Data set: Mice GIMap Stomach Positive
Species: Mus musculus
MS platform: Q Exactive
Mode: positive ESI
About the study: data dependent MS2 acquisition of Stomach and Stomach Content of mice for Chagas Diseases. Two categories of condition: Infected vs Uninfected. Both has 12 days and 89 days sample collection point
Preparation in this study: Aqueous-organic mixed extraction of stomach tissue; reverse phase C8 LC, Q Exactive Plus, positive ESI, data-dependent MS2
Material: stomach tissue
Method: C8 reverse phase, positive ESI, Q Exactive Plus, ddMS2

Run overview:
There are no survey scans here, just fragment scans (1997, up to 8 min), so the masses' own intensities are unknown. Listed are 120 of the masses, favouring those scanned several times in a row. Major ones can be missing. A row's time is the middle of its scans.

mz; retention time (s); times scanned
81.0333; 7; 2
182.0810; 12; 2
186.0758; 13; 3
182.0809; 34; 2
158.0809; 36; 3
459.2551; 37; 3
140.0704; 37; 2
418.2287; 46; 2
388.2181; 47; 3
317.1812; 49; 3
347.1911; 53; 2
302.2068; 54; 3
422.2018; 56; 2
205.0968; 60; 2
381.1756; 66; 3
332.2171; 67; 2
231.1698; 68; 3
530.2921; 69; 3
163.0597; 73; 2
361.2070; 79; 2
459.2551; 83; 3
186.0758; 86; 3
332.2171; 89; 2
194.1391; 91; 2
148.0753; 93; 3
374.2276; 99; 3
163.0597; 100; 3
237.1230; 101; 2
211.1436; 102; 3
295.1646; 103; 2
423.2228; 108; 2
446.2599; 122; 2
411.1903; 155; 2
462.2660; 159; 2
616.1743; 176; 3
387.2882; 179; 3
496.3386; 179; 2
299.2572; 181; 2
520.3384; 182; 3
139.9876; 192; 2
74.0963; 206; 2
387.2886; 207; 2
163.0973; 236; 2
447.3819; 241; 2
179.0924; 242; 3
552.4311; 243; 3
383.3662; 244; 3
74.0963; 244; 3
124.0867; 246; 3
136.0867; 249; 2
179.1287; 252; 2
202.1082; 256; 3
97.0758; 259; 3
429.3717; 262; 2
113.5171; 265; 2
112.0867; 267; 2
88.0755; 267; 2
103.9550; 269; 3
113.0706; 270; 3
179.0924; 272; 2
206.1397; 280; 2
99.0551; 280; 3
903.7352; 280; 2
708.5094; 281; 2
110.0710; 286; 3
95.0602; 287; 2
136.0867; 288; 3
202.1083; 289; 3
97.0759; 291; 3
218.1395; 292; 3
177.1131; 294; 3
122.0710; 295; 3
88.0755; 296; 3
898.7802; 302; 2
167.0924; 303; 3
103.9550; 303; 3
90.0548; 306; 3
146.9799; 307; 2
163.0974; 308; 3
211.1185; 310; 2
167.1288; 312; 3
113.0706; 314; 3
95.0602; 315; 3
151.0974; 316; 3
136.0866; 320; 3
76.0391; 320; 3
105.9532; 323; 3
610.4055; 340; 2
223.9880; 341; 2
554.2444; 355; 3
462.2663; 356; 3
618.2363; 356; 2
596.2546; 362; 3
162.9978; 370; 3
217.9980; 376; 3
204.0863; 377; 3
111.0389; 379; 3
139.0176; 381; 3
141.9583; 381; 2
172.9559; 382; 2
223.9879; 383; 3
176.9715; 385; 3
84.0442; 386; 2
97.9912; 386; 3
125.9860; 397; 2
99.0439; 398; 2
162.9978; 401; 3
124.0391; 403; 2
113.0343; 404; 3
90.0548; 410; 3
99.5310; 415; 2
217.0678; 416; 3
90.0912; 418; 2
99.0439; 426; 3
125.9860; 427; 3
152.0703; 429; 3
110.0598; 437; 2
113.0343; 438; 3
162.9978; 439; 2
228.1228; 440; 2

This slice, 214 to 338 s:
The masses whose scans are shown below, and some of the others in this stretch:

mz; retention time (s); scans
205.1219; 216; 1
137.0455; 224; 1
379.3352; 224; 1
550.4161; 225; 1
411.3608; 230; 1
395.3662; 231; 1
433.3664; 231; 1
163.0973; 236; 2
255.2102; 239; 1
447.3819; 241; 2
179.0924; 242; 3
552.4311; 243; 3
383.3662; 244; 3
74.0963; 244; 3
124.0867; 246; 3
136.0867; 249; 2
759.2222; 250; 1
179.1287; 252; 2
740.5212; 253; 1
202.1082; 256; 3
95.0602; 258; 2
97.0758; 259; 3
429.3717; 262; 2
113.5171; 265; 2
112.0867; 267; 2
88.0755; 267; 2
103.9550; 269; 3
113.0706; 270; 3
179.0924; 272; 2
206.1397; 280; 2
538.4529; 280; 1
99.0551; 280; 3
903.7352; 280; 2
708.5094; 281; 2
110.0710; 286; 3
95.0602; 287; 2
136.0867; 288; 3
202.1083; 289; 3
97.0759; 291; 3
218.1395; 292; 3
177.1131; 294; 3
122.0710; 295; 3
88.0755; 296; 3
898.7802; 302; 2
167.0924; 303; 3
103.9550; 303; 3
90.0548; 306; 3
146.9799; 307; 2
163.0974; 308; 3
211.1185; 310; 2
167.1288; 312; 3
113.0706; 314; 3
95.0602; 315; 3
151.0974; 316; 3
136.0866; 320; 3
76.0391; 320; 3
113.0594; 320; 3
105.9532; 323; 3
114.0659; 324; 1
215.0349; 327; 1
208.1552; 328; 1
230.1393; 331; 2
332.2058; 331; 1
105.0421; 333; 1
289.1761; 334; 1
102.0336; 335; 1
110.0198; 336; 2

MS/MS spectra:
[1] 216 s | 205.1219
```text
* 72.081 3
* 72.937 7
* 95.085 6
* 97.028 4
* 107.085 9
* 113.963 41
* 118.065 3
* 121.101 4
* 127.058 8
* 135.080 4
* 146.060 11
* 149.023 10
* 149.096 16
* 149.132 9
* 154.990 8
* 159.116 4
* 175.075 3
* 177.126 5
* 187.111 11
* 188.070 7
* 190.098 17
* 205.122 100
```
Ion formula probably C13H17O2+. The call may need more than this one scan.

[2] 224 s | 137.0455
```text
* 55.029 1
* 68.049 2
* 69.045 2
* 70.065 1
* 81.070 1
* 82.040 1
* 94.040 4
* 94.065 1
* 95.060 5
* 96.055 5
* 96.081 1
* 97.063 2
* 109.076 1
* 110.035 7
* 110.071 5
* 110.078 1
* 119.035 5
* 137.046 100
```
Tentatively Hypoxanthine, Oc1ncnc2nc[nH]c12 (C5H4N4O, [M+H]+).

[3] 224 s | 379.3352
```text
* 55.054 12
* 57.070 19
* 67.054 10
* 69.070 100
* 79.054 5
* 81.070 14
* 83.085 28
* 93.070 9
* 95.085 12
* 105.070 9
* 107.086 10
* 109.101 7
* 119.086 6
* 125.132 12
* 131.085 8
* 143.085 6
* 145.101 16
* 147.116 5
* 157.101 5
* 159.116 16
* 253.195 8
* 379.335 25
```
Composition C28H43+; not identified further. Class: Steroids and steroid derivatives.
Ranked candidates: 0.26 Ergosterol, CC(C)C(C)C=CC(C)C1CCC2C3=CC=C4CC(O)CCC4(C)C3CCC21C as [M+H-H2O]+ | 0.08 CC(C)C(C)C=CC(C)C1CCC2C3C(O)C=C4CC(O)CCC4(C)C3CCC12C as [M+H-2H2O]+ | 0.04 CC1=C(C=CC2=CCCC3(C)C2CCC3C(C)C=CC(C)C(C)C)CC(O)CC1 as [M+H-H2O]+ | 0.03 ergosta-7,22-diene-3beta,6beta-diol, CC(C)C(C)C=CC(C)C1CCC2C3=CC(O)C4CC(O)CCC4(C)C3CCC21C as [M+H-2H2O]+ | 0.59 other
Fragment ions: 55.054 C4H7+ | 57.070 C4H9+ | 67.054 C5H7+ | 69.070 C5H9+ | 79.054 C6H7+ | 81.070 C6H9+ | 83.085 C6H11+ | 93.070 C7H9+ | 95.085 C7H11+ | 105.070 C8H9+ | 107.086 C8H11+ | 109.101 C8H13+ | 119.086 C9H11+ | 125.132 C9H17+ | 131.085 C10H11+ | 143.085 C11H11+ | 145.101 C11H13+ | 147.116 C11H15+ | 157.101 C12H13+ | 159.116 C12H15+ | 253.195 C19H25+ | 379.335 precursor

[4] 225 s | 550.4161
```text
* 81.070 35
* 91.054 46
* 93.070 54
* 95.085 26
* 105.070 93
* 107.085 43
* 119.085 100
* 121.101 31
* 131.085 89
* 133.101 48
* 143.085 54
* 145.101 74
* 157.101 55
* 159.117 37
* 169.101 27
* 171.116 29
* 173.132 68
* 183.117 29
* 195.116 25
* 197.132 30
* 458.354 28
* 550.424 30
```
Low-mass fragments fit 173.132 C13H17+, 171.116 C13H15+, 169.101 C13H13+, 159.117 C12H15+, 157.101 C12H13+, 145.101 C11H13+, 143.085 C11H11+, 133.101 C10H13+, 131.085 C10H11+, 121.101 C9H13+, 119.085 C9H11+, 107.085 C8H11+, 105.070 C8H9+, 95.085 C7H11+, 93.070 C7H9+, 91.054 C7H7+, 81.070 C6H9+. No confident formula. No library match.

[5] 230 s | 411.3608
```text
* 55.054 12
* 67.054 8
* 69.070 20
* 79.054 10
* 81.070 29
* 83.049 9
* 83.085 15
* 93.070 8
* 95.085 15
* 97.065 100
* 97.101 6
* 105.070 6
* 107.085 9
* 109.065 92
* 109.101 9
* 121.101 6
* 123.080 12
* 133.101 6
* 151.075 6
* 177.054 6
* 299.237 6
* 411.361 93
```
Likely formula C29H46O ([M+H]+, ion C29H47O+).
Ranked candidates for C29H46O [M+H]+: 0.21 Stigmasta-4,22-dien-3-one, CCC(C=CC(C)C1CCC2C3CCC4=CC(=O)CCC4(C)C3CCC12C)C(C)C | 0.03 C=C(CCC(C)C1CCC2C3CCC4=CC(=O)CCC4(C)C3CCC12C)C(C)CC | 0.76 other
Fragment ions: 55.054 C4H7+ | 67.054 C5H7+ | 69.070 C5H9+ | 79.054 C6H7+ | 81.070 C6H9+ | 83.049 C5H7O+ | 83.085 C6H11+ | 93.070 C7H9+ | 95.085 C7H11+ | 97.065 C6H9O+ | 97.101 C7H13+ | 105.070 C8H9+ | 107.085 C8H11+ | 109.065 C7H9O+ | 109.101 C8H13+ | 121.101 C9H13+ | 123.080 C8H11O+ | 133.101 C10H13+ | 299.237 C21H31O+ | 411.361 precursor

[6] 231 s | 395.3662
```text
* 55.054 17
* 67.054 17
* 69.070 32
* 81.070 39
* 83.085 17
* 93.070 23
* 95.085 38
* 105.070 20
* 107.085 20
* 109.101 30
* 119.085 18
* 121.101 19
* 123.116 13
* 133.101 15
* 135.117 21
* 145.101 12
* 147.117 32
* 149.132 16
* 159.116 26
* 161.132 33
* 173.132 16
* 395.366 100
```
Composition C29H47+; not identified further.
Fragment ions: 55.054 C4H7+ | 67.054 C5H7+ | 69.070 C5H9+ | 81.070 C6H9+ | 83.085 C6H11+ | 93.070 C7H9+ | 95.085 C7H11+ | 105.070 C8H9+ | 107.085 C8H11+ | 109.101 C8H13+ | 119.085 C9H11+ | 121.101 C9H13+ | 123.116 C9H15+ | 133.101 C10H13+ | 135.117 C10H15+ | 145.101 C11H13+ | 147.117 C11H15+ | 149.132 C11H17+ | 159.116 C12H15+ | 161.132 C12H17+ | 173.132 C13H17+ | 395.366 precursor

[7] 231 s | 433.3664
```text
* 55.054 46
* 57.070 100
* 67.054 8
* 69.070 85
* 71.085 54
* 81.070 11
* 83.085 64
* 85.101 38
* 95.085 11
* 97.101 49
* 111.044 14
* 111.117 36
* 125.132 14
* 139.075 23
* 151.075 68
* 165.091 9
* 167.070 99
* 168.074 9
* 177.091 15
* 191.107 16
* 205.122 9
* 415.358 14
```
The ion is best explained as C28H49O3+.
Fragment ions: 55.054 C4H7+ | 57.070 C4H9+ | 67.054 C5H7+ | 69.070 C5H9+ | 71.085 C5H11+ | 81.070 C6H9+ | 83.085 C6H11+ | 85.101 C6H13+ | 95.085 C7H11+ | 97.101 C7H13+ | 111.044 C6H7O2+ | 111.117 C8H15+ | 125.132 C9H17+ | 139.075 C8H11O2+ | 151.075 C9H11O2+ | 165.091 C10H13O2+ | 167.070 C9H11O3+ | 177.091 C11H13O2+ | 191.107 C12H15O2+ | 205.122 C13H17O2+ | 415.358 C28H47O2+

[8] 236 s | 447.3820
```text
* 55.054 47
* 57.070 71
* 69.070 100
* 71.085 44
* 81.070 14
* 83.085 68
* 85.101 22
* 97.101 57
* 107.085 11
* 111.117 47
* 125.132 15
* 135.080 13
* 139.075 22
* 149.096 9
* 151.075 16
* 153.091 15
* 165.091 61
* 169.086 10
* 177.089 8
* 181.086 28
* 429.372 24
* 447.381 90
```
Likely formula C29H50O3 ([M+H]+, ion C29H51O3+).
Fragment ions: 55.054 C4H7+ | 57.070 C4H9+ | 69.070 C5H9+ | 71.085 C5H11+ | 81.070 C6H9+ | 83.085 C6H11+ | 85.101 C6H13+ | 97.101 C7H13+ | 107.085 C8H11+ | 111.117 C8H15+ | 125.132 C9H17+ | 135.080 C9H11O+ | 139.075 C8H11O2+ | 149.096 C10H13O+ | 151.075 C9H11O2+ | 153.091 C9H13O2+ | 165.091 C10H13O2+ | 169.086 C9H13O3+ | 181.086 C10H13O3+ | 429.372 C29H49O2+ | 447.381 precursor

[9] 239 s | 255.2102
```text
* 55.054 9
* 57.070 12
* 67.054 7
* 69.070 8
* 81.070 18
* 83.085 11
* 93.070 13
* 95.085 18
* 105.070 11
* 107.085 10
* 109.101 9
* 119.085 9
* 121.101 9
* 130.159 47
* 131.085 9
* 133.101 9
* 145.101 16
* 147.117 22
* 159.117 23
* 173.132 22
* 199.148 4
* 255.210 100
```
Composition C19H27+; not identified further. Class: Steroids and steroid derivatives.
Fragment ions: 55.054 C4H7+ | 57.070 C4H9+ | 67.054 C5H7+ | 69.070 C5H9+ | 81.070 C6H9+ | 83.085 C6H11+ | 93.070 C7H9+ | 95.085 C7H11+ | 105.070 C8H9+ | 107.085 C8H11+ | 109.101 C8H13+ | 119.085 C9H11+ | 121.101 C9H13+ | 131.085 C10H11+ | 133.101 C10H13+ | 145.101 C11H13+ | 147.117 C11H15+ | 159.117 C12H15+ | 173.132 C13H17+ | 199.148 C15H19+ | 255.210 precursor

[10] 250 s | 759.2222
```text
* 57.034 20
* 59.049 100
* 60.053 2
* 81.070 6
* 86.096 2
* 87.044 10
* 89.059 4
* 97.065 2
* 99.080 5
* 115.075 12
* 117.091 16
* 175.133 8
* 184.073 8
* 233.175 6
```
Low-mass fragments fit 117.091 C6H13O2+, 115.075 C6H11O2+, 87.044 C4H7O2+, 81.070 C6H9+, 59.049 C3H7O+, 57.034 C3H5O+. Tentative formulas, best first: C35H39N2O17+ 0.22. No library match.

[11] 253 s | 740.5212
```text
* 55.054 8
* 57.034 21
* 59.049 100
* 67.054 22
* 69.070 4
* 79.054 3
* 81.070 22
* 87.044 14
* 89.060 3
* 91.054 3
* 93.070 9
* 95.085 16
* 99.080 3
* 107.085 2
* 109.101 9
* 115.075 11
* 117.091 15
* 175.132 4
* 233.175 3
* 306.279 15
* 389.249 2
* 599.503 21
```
Ion formula probably C41H75NO8P+.
Fragment ions: 55.054 C4H7+ | 57.034 C3H5O+ | 59.049 C3H7O+ | 67.054 C5H7+ | 69.070 C5H9+ | 81.070 C6H9+ | 87.044 C4H7O2+ | 93.070 C7H9+ | 95.085 C7H11+ | 109.101 C8H13+ | 115.075 C6H11O2+ | 117.091 C6H13O2+ | 175.132 C9H19O3+ | 306.279 C20H36NO+ | 599.503 C39H67O4+

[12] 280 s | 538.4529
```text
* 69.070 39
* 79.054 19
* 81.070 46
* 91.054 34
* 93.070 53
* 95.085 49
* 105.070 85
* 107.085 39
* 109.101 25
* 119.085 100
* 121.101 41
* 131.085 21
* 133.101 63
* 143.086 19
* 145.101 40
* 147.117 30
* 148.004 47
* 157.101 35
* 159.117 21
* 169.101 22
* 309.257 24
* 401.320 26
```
Level 4: C40H58+.
Fragment ions: 69.070 C5H9+ | 79.054 C6H7+ | 81.070 C6H9+ | 91.054 C7H7+ | 93.070 C7H9+ | 95.085 C7H11+ | 105.070 C8H9+ | 107.085 C8H11+ | 109.101 C8H13+ | 119.085 C9H11+ | 121.101 C9H13+ | 131.085 C10H11+ | 133.101 C10H13+ | 143.086 C11H11+ | 145.101 C11H13+ | 147.117 C11H15+ | 157.101 C12H13+ | 159.117 C12H15+ | 169.101 C13H13+ | 309.257 C23H33+ | 401.320 C30H41+

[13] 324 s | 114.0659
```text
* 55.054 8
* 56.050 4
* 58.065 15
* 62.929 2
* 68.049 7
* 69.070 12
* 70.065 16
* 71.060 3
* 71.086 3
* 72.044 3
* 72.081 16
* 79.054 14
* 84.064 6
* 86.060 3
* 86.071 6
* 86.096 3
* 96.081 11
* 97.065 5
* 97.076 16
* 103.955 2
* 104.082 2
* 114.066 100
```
Composition C4H8N3O+; not identified further.

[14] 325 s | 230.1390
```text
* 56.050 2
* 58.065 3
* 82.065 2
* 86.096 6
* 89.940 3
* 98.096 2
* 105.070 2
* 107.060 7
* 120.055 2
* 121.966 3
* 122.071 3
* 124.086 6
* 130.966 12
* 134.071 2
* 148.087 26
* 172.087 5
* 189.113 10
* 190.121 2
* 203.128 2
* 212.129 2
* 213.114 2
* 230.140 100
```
Ion formula probably C12H16N5+.
Fragment ions: 56.050 C3H6N+ | 58.065 C3H8N+ | 82.065 C5H8N+ | 86.096 C5H12N+ | 98.096 C6H12N+ | 105.070 C8H9+ | 107.060 C6H7N2+ | 120.055 C6H6N3+ | 122.071 C6H8N3+ | 124.086 C6H10N3+ | 134.071 C7H8N3+ | 148.087 C8H10N3+ | 172.087 C10H10N3+ | 189.113 C10H13N4+ | 203.128 C11H15N4+ | 230.140 precursor

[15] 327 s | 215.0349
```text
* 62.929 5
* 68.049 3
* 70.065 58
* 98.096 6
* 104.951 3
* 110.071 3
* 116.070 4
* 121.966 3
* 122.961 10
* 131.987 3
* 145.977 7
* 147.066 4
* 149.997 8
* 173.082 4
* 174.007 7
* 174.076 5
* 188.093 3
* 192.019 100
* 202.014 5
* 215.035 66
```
Probably not a sample metabolite as such: iron adduct ion, FeC6H13N3O2+.

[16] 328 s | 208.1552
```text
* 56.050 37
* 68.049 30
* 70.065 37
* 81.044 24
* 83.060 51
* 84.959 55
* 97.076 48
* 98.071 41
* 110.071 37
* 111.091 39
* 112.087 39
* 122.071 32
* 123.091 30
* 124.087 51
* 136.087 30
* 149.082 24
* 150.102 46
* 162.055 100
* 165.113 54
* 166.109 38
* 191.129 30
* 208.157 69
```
Neutral losses: NH3 to 191.129, C3H6 to 166.109, C3H9N to 149.082. Low-mass fragments fit 165.113 C8H13N4+, 150.102 C8H12N3+, 149.082 C7H9N4+, 136.087 C7H10N3+, 124.087 C6H10N3+, 123.091 C7H11N2+, 122.071 C6H8N3+, 112.087 C5H10N3+, 111.091 C6H11N2+, 110.071 C5H8N3+, 98.071 C4H8N3+, 97.076 C5H9N2+, 83.060 C4H7N2+, 81.044 C4H5N2+. No confident formula. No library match.

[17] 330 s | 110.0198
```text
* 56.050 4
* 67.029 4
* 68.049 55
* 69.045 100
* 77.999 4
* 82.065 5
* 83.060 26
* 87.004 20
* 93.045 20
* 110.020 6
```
No confident formula. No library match.

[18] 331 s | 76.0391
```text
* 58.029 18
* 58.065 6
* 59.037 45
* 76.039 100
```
Likely formula C2H5NO2 ([M+H]+, ion C2H6NO2+).
Ranked candidates for C2H5NO2 [M+H]+: 0.22 aci-nitroethane, CC=[N+]([O-])O | 0.11 Acetohydroxamic acid, CC(=O)NO | 0.04 N-hydroxy-N-methylformamide, CN(O)C=O | 0.03 N-methoxymethanimine oxide, C=[N+]([O-])OC | 0.60 other
Fragment ions: 58.029 C2H4NO+ | 76.039 precursor

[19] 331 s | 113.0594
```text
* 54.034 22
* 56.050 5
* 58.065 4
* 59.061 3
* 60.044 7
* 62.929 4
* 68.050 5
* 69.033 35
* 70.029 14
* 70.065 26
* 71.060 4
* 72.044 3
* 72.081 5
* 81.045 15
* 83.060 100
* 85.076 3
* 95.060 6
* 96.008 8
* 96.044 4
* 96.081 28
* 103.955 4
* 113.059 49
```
Low-mass fragments fit 83.060 C4H7N2+, 81.045 C4H5N2+, 70.029 C3H4NO+, 69.033 C4H5O+, 68.050 C4H6N+, 56.050 C3H6N+, 54.034 C3H4N+. No confident formula. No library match.

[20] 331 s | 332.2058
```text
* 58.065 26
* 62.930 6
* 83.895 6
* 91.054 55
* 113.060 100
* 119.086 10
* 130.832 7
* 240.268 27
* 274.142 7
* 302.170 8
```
Ion formula probably C16H30NO6+. This scan alone may not settle the call.
Fragment ions: 58.065 C3H8N+ | 91.054 C7H7+ | 113.060 C6H9O2+ | 119.086 C9H11+

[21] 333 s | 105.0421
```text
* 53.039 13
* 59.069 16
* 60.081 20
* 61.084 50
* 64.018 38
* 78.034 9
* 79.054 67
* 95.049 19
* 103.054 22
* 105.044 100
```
Composition C4H6N2Na+; not identified further. This ion alone may not settle the call.

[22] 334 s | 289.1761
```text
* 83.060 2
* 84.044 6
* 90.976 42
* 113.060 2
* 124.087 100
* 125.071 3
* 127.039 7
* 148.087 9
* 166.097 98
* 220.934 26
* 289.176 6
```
Low-mass fragments fit 166.097 C8H12N3O+, 148.087 C8H10N3+, 127.039 C6H7O3+, 124.087 C6H10N3+, 84.044 C4H6NO+. No confident formula. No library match.

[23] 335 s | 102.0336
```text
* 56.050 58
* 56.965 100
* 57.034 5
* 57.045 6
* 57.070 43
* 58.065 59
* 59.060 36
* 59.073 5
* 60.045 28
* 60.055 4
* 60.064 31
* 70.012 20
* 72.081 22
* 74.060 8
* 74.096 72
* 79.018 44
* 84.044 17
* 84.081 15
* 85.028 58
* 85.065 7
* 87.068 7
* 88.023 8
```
No confident formula. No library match.

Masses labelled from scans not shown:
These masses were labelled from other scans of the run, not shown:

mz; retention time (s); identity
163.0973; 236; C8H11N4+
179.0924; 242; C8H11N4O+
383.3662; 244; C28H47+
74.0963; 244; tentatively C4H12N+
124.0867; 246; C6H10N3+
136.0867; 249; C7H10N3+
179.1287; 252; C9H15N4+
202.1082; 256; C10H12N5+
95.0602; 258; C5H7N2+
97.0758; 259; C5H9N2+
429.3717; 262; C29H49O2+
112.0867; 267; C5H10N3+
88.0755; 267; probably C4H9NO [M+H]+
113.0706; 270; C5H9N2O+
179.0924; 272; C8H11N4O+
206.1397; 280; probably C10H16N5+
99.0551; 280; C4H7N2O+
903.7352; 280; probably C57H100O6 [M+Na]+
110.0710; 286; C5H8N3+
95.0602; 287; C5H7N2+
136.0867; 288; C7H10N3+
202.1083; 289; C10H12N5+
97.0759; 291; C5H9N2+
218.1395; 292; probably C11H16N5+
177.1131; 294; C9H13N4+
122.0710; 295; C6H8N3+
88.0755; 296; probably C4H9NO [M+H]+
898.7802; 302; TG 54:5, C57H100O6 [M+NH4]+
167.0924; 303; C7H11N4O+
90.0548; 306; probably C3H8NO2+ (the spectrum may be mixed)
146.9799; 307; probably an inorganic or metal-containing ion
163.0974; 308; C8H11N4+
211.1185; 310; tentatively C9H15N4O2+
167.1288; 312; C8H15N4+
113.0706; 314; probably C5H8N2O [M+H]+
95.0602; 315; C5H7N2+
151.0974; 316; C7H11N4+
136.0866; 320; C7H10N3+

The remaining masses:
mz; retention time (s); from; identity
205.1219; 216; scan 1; tentatively C13H17O2+
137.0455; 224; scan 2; tentatively Hypoxanthine, C5H4N4O [M+H]+
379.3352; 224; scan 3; C28H43+
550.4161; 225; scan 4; unknown
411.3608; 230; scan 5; probably C29H46O [M+H]+
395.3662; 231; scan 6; C29H47+
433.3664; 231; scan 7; C28H49O3+
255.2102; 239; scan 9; C19H27+
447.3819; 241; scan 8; probably C29H50O3 [M+H]+
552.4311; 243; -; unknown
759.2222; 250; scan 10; unknown
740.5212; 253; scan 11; tentatively C41H75NO8P+
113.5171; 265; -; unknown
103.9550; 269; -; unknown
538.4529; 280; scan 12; C40H58+
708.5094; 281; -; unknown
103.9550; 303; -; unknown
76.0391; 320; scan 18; probably C2H5NO2 [M+H]+
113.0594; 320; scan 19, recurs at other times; unknown (perhaps background, or a peak's tail)
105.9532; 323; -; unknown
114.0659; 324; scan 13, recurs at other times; probably C4H8N3O+ (perhaps background, or a peak's tail)
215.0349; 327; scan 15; probably an iron adduct ion
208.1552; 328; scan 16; unknown
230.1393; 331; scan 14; tentatively C12H16N5+
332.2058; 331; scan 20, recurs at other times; tentatively C16H30NO6+ (perhaps background, or a peak's tail)
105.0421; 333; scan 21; probably C4H6N2Na+
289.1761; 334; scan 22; unknown
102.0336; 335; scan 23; unknown
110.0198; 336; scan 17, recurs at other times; unknown (perhaps background, or a peak's tail)